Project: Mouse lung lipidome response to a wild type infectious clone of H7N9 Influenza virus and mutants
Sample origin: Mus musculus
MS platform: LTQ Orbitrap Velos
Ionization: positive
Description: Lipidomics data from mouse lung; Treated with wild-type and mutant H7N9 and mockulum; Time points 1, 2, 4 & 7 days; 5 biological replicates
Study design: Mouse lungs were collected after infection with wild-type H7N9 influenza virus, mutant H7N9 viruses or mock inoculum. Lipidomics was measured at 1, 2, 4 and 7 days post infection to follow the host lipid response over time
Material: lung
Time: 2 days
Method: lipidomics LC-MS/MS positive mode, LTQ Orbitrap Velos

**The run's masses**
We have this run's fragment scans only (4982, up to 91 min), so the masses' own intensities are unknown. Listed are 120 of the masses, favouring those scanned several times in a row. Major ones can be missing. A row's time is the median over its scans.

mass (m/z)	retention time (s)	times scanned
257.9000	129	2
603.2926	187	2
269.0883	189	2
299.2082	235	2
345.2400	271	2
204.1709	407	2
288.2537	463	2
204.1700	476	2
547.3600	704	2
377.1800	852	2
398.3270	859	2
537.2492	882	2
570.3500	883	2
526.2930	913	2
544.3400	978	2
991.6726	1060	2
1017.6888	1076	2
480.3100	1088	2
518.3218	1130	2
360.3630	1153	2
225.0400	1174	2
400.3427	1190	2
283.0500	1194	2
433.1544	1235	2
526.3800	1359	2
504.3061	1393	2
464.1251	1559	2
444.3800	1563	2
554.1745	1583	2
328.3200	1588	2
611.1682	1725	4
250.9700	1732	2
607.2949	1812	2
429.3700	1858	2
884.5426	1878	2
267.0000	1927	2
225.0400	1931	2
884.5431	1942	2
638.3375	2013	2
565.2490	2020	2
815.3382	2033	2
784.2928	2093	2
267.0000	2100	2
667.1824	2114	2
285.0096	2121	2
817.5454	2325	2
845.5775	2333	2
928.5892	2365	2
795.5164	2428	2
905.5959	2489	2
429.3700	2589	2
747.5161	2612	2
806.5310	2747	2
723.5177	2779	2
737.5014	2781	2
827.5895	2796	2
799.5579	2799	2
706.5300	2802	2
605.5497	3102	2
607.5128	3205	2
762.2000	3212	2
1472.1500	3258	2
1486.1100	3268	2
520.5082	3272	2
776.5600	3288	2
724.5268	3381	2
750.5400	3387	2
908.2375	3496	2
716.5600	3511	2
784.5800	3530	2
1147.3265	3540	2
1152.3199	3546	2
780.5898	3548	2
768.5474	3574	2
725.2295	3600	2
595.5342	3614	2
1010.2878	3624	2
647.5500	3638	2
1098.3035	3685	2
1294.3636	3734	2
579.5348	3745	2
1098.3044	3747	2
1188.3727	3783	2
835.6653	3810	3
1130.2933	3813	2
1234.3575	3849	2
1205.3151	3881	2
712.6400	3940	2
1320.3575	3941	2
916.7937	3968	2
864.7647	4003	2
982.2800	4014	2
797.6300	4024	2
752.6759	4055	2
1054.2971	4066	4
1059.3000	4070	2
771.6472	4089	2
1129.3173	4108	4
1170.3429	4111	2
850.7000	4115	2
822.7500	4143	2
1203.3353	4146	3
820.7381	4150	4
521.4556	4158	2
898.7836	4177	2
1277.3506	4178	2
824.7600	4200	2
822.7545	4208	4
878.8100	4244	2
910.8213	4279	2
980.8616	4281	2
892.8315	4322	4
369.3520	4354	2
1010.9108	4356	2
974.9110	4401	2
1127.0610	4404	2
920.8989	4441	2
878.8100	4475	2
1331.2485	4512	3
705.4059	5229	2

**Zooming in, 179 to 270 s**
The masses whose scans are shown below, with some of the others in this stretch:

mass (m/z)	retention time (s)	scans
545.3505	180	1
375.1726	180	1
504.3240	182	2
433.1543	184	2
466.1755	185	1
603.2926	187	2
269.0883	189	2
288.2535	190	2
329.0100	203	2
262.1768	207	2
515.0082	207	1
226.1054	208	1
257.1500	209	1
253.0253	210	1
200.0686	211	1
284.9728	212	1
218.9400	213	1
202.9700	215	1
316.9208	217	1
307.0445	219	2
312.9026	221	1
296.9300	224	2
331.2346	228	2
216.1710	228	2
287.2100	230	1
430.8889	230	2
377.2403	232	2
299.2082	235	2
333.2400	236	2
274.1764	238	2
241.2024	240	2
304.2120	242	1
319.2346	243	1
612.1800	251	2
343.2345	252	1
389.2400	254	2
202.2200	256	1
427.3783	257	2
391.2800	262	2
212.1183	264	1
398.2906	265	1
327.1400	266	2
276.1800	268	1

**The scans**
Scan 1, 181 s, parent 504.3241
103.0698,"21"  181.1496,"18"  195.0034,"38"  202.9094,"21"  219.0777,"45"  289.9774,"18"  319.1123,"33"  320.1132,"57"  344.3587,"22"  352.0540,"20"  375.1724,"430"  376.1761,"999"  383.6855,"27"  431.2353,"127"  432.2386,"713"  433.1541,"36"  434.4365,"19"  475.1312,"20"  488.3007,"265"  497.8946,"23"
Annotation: Best ion formula, uncertain: C29H47NO4P+. A better scan would help confirm this.

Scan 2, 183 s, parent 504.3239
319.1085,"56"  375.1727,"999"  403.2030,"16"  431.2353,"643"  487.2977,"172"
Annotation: Best ion formula, uncertain: C29H47NO4P+.
Structure candidates for C29H43O4P [M+NH4]+, most likely first: CC(C)(C)c1cc2c(c(C(C)(C)C)c1)OP(=O)(O)Oc1c(cc(C(C)(C)C)cc1C(C)(C)C)C2, p=0.29; other, p=0.71
Peak formulas, by exact mass: 319.1085 C17H20O4P+; 375.1727 C21H28O4P+; 431.2353 C25H36O4P+ (loss of C4H11N); 487.2977 C29H44O4P+ (loss of NH3)

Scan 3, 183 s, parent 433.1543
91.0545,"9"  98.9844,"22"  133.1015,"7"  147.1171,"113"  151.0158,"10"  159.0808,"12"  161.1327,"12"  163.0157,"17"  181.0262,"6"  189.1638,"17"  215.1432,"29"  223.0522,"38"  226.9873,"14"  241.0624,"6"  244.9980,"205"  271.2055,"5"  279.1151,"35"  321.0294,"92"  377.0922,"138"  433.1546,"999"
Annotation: Losses from the precursor: C4H8 to 377.0922. Small ions: 161.1327 C12H17+, 147.1171 C11H15+. Ranked ion formulas (unconfirmed): C19H31O7P2+ 0.41; C24H27NaO4P+ 0.08. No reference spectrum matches.

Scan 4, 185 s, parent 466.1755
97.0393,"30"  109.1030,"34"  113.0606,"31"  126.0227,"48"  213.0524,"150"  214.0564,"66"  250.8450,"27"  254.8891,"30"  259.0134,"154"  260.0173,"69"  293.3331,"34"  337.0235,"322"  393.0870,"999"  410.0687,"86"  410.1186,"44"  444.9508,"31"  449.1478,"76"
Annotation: No confident formula. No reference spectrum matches.

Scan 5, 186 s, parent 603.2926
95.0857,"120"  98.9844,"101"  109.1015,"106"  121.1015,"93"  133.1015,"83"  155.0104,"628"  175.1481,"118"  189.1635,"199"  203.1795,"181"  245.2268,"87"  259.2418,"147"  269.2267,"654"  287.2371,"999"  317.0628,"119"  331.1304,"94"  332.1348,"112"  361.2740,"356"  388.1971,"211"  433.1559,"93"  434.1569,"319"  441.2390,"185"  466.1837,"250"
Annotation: Best ion formula, uncertain: C29H48O11P+.
Peak formulas, by exact mass: 95.0857 C7H11+; 98.9844 H4O4P+; 109.1015 C8H13+; 121.1015 C9H13+; 133.1015 C10H13+; 155.0104 C3H8O5P+; 175.1481 C13H19+; 189.1635 C14H21+; 203.1795 C15H23+; 245.2268 C18H29+; 259.2418 C19H31+; 269.2267 C20H29+; 287.2371 C20H31O+; 317.0628 C9H18O10P+; 331.1304 C15H24O6P+; 361.2740 C23H37O3+; 441.2390 C23H38O6P+

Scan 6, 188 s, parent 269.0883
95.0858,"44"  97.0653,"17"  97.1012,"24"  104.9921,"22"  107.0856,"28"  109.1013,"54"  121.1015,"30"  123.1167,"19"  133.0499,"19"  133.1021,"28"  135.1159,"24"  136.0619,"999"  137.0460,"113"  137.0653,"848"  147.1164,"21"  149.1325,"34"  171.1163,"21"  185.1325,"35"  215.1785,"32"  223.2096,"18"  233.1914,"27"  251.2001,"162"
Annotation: Composition C10H13N4O5+; not identified further. A better scan would help confirm this.

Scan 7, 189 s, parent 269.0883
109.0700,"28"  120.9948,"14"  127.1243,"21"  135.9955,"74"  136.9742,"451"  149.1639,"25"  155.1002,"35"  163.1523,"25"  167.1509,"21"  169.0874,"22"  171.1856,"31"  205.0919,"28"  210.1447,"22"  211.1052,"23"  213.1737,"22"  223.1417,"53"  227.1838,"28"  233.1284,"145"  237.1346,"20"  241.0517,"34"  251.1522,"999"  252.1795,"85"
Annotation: Composition C10H13N4O5+; not identified further. A better scan would help confirm this. Some main peaks are unassigned, so the spectrum may be mixed.

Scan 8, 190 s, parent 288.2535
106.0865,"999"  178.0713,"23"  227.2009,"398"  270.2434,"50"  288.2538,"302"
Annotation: [M+H]+ of C16H33NO3; probably Lauryl diethanolamide, CCCCCCCCCCCC(=O)N(CCO)CCO or a near isomer.
Structure candidates for C16H33NO3 [M+H]+, most likely first: Lauryl diethanolamide, CCCCCCCCCCCC(=O)N(CCO)CCO, p=0.43; other, p=0.57
Peak formulas, by exact mass: 106.0865 C4H12NO2+; 227.2009 C14H27O2+ (loss of C2H7NO); 270.2434 C16H32NO2+ (loss of H2O); 288.2538 C16H34NO3+ precursor

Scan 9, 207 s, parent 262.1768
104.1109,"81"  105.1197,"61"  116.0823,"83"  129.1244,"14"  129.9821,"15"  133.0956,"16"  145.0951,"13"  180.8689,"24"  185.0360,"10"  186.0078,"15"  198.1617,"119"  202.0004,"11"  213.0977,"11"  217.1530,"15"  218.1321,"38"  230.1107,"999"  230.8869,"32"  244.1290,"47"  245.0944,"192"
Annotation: Best ion formula, uncertain: C11H24N3O4+. A better scan would help confirm this. Some main peaks are unassigned, so the spectrum may be mixed.

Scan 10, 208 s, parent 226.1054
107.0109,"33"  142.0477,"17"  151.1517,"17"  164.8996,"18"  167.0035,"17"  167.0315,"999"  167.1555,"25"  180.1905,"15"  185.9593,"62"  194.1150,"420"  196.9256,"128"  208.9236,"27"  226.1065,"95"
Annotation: Ion C9H17NNaO4+, likely [M+Na]+ of C9H17NO4; structure open.
Structure candidates, most likely first: Acetylcarnitine, CC(=O)OC(CC(=O)O)C[N+](C)(C)C as [M+Na]+, p=0.13; CC(=O)C(O)(CC(=O)[O-])C[N+](C)(C)C as [M+Na]+, p=0.06; 4-acetyloxy-4-oxo-1-(trimethylazaniumyl)butan-2-olate, CC(=O)OC(=O)CC([O-])C[N+](C)(C)C as [M+Na]+, p=0.05; C[N+](C)(C)CC(CC(=O)[O-])CC(=O)O as [M+Na]+ (in silico), p=0.03; other, p=0.73
Peak formulas, by exact mass: 167.0315 C6H8NaO4+ (loss of C3H9N); 226.1065 C9H17NNaO4+ precursor

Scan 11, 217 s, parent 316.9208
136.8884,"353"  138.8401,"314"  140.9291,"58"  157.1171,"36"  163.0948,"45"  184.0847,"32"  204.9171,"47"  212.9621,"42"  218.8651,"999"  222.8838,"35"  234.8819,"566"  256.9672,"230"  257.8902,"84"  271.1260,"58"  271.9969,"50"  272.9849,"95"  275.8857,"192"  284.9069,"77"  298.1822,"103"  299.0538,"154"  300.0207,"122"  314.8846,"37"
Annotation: Likely inorganic or metal-containing ion.

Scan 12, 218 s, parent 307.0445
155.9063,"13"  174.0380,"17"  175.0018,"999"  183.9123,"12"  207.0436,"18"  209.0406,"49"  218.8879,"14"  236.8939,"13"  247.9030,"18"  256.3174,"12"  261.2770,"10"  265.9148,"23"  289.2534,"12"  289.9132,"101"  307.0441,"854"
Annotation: Losses from the precursor: C5H8O4 to 175.0018. Ranked ion formulas (unconfirmed): C15H12FO4S+ 0.14. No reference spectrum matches.

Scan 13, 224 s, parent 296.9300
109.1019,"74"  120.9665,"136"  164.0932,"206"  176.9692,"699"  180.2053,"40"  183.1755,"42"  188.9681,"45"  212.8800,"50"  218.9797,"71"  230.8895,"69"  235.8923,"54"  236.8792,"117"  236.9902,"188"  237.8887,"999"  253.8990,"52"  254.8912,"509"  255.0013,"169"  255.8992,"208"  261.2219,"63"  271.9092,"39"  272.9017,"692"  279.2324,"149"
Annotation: Likely inorganic or metal-containing ion.

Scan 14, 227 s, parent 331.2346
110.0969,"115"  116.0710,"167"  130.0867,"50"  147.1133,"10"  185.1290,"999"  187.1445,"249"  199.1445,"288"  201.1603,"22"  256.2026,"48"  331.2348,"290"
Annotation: Ranked ion formulas (unconfirmed): C15H31N4O4+ 0.74. Top candidate: [M+H]+ of C15H30N4O4. Assuming C15H31N4O4+: peaks explained: 256.2026 C13H26N3O2+, 199.1445 C10H19N2O2+, 187.1445 C9H19N2O2+, 185.1290 C9H17N2O2+, 130.0867 C6H12NO2+, 116.0710 C5H10NO2+, 110.0969 C7H12N+. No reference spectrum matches.

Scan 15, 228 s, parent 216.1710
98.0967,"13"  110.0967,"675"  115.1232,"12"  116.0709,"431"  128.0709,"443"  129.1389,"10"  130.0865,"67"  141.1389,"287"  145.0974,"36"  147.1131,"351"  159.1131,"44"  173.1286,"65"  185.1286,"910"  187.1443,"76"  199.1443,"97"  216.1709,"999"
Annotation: Ion C10H22N3O2+, likely [M+H]+ of C10H21N3O2; structure open.
Peak formulas, by exact mass: 110.0967 C7H12N+; 116.0709 C5H10NO2+; 128.0709 C6H10NO2+ (loss of C4H12N2); 130.0865 C6H12NO2+ (loss of C4H10N2); 141.1389 C8H17N2+ (loss of C2H5NO2); 147.1131 C6H15N2O2+ (loss of C4H7N); 159.1131 C7H15N2O2+ (loss of C3H7N); 173.1286 C8H17N2O2+ (loss of C2H5N); 185.1286 C9H17N2O2+ (loss of CH5N); 187.1443 C9H19N2O2+ (loss of CH3N); 199.1443 C10H19N2O2+ (loss of NH3); 216.1709 C10H22N3O2+ precursor

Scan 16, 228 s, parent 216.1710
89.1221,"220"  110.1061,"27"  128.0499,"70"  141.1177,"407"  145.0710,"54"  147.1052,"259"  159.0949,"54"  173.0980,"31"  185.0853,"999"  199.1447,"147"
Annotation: Composition C10H22N3O2+; not identified further. A better scan would help confirm this. Some main peaks are unassigned, so the spectrum may be mixed.

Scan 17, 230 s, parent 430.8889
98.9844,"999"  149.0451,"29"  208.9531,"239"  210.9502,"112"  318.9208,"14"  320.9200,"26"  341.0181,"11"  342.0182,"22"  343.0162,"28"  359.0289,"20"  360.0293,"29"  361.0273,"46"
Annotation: Likely inorganic or metal-containing ion.

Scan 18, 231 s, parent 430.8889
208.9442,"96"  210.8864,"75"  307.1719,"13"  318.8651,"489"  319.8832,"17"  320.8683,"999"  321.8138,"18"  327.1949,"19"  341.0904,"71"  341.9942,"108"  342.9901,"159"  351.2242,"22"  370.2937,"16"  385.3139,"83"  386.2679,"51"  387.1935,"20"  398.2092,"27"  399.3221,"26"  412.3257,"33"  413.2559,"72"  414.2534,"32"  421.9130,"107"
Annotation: Likely inorganic or metal-containing ion. A better scan would help confirm this.

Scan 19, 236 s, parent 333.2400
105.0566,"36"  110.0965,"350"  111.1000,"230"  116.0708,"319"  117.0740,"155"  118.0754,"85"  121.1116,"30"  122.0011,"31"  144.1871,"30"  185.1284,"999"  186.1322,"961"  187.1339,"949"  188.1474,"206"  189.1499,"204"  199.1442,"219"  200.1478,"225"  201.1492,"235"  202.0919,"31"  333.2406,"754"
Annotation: Small ions: 116.0708 C5H10NO2+, 110.0965 C7H12N+. No confident formula. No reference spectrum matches.

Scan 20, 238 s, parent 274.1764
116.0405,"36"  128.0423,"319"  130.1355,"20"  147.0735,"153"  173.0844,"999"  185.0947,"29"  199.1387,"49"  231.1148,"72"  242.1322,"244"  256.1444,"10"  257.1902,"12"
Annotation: Best ion formula, uncertain: C12H24N3O4+. A better scan would help confirm this.
Peak formulas, by exact mass: 173.0844 C11H11NO+•

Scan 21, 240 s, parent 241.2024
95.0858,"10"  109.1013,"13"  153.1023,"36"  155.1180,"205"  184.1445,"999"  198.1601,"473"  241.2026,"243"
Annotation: Best ion formula, uncertain: C12H25N4O+.
Peak formulas, by exact mass: 155.1180 C8H15N2O+ (loss of C4H10N2); 184.1445 C9H18N3O+ (loss of C3H7N); 198.1601 C10H20N3O+ (loss of C2H5N); 241.2026 C12H25N4O+ precursor

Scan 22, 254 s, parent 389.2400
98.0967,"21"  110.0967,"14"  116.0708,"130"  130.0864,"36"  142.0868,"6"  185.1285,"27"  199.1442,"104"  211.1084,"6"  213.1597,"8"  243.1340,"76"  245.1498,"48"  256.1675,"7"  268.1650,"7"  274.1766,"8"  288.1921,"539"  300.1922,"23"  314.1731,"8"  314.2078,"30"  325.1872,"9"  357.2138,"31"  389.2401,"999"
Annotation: Small ions: 116.0708 C5H10NO2+. Ranked ion formulas (unconfirmed): C17H33N4O6+ 0.15. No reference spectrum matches.

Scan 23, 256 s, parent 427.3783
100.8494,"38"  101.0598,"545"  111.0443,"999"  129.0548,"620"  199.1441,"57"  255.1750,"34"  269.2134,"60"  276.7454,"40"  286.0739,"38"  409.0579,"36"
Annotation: Ion C26H51O4+, likely [M+H]+ of C26H50O4; structure open. Likely class: Fatty Acyls.
Structure candidates for C26H50O4 [M+H]+, most likely first: bis(8-methylnonyl) hexanedioate, CC(C)CCCCCCCOC(=O)CCCCC(=O)OCCCCCCCC(C)C, p=0.21; didecyl hexanedioate, CCCCCCCCCCOC(=O)CCCCC(=O)OCCCCCCCCCC, p=0.08; bis(5-methyl-2-propan-2-ylhexyl) hexanedioate, CC(C)CCC(COC(=O)CCCCC(=O)OCC(CCC(C)C)C(C)C)C(C)C, p=0.03; other, p=0.68
Peak formulas, by exact mass: 101.0598 C5H9O2+; 111.0443 C6H7O2+; 129.0548 C6H9O3+

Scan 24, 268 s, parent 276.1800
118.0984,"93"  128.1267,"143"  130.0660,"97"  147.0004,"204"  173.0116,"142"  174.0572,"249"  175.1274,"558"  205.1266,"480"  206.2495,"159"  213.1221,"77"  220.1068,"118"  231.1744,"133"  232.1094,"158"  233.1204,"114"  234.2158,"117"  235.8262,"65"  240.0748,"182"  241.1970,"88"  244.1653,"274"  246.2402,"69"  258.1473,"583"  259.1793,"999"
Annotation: Small ions: 130.0660 C9H8N+, 118.0984 C4H12N3O+. No confident formula. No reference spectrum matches.

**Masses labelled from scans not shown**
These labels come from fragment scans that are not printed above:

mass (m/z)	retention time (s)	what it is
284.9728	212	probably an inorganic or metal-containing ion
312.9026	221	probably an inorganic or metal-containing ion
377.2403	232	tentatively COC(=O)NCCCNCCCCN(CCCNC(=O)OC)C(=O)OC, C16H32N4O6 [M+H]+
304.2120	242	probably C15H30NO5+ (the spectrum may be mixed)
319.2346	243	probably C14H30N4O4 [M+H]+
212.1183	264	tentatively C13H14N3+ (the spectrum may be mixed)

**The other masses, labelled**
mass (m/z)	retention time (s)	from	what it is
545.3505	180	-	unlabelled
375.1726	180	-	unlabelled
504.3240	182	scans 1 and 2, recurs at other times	tentatively C29H47NO4P+ (perhaps background, or a peak's tail)
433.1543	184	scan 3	unlabelled
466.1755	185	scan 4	unlabelled
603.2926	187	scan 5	tentatively C29H48O11P+
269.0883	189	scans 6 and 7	probably C10H13N4O5+
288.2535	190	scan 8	likely Lauryl diethanolamide or an isomer, C16H33NO3 [M+H]+, usually a lab contaminant
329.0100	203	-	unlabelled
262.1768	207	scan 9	tentatively C11H24N3O4+ (the spectrum may be mixed)
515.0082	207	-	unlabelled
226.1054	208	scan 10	probably C9H17NO4 [M+Na]+
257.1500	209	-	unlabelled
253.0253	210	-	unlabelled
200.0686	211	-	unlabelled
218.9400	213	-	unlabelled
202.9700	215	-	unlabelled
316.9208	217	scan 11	probably an inorganic or metal-containing ion
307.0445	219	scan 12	unlabelled
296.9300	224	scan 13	probably an inorganic or metal-containing ion
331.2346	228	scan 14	unlabelled
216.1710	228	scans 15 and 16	probably C10H21N3O2 [M+H]+
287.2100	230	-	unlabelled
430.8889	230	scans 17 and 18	probably an inorganic or metal-containing ion
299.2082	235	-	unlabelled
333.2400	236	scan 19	unlabelled
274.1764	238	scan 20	tentatively C12H24N3O4+
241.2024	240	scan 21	tentatively C12H25N4O+
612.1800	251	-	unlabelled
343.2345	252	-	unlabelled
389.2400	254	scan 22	unlabelled
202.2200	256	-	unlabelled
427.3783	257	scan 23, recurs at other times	probably C26H50O4 [M+H]+ (perhaps background, or a peak's tail)
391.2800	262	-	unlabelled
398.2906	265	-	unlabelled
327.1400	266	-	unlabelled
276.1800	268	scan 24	unlabelled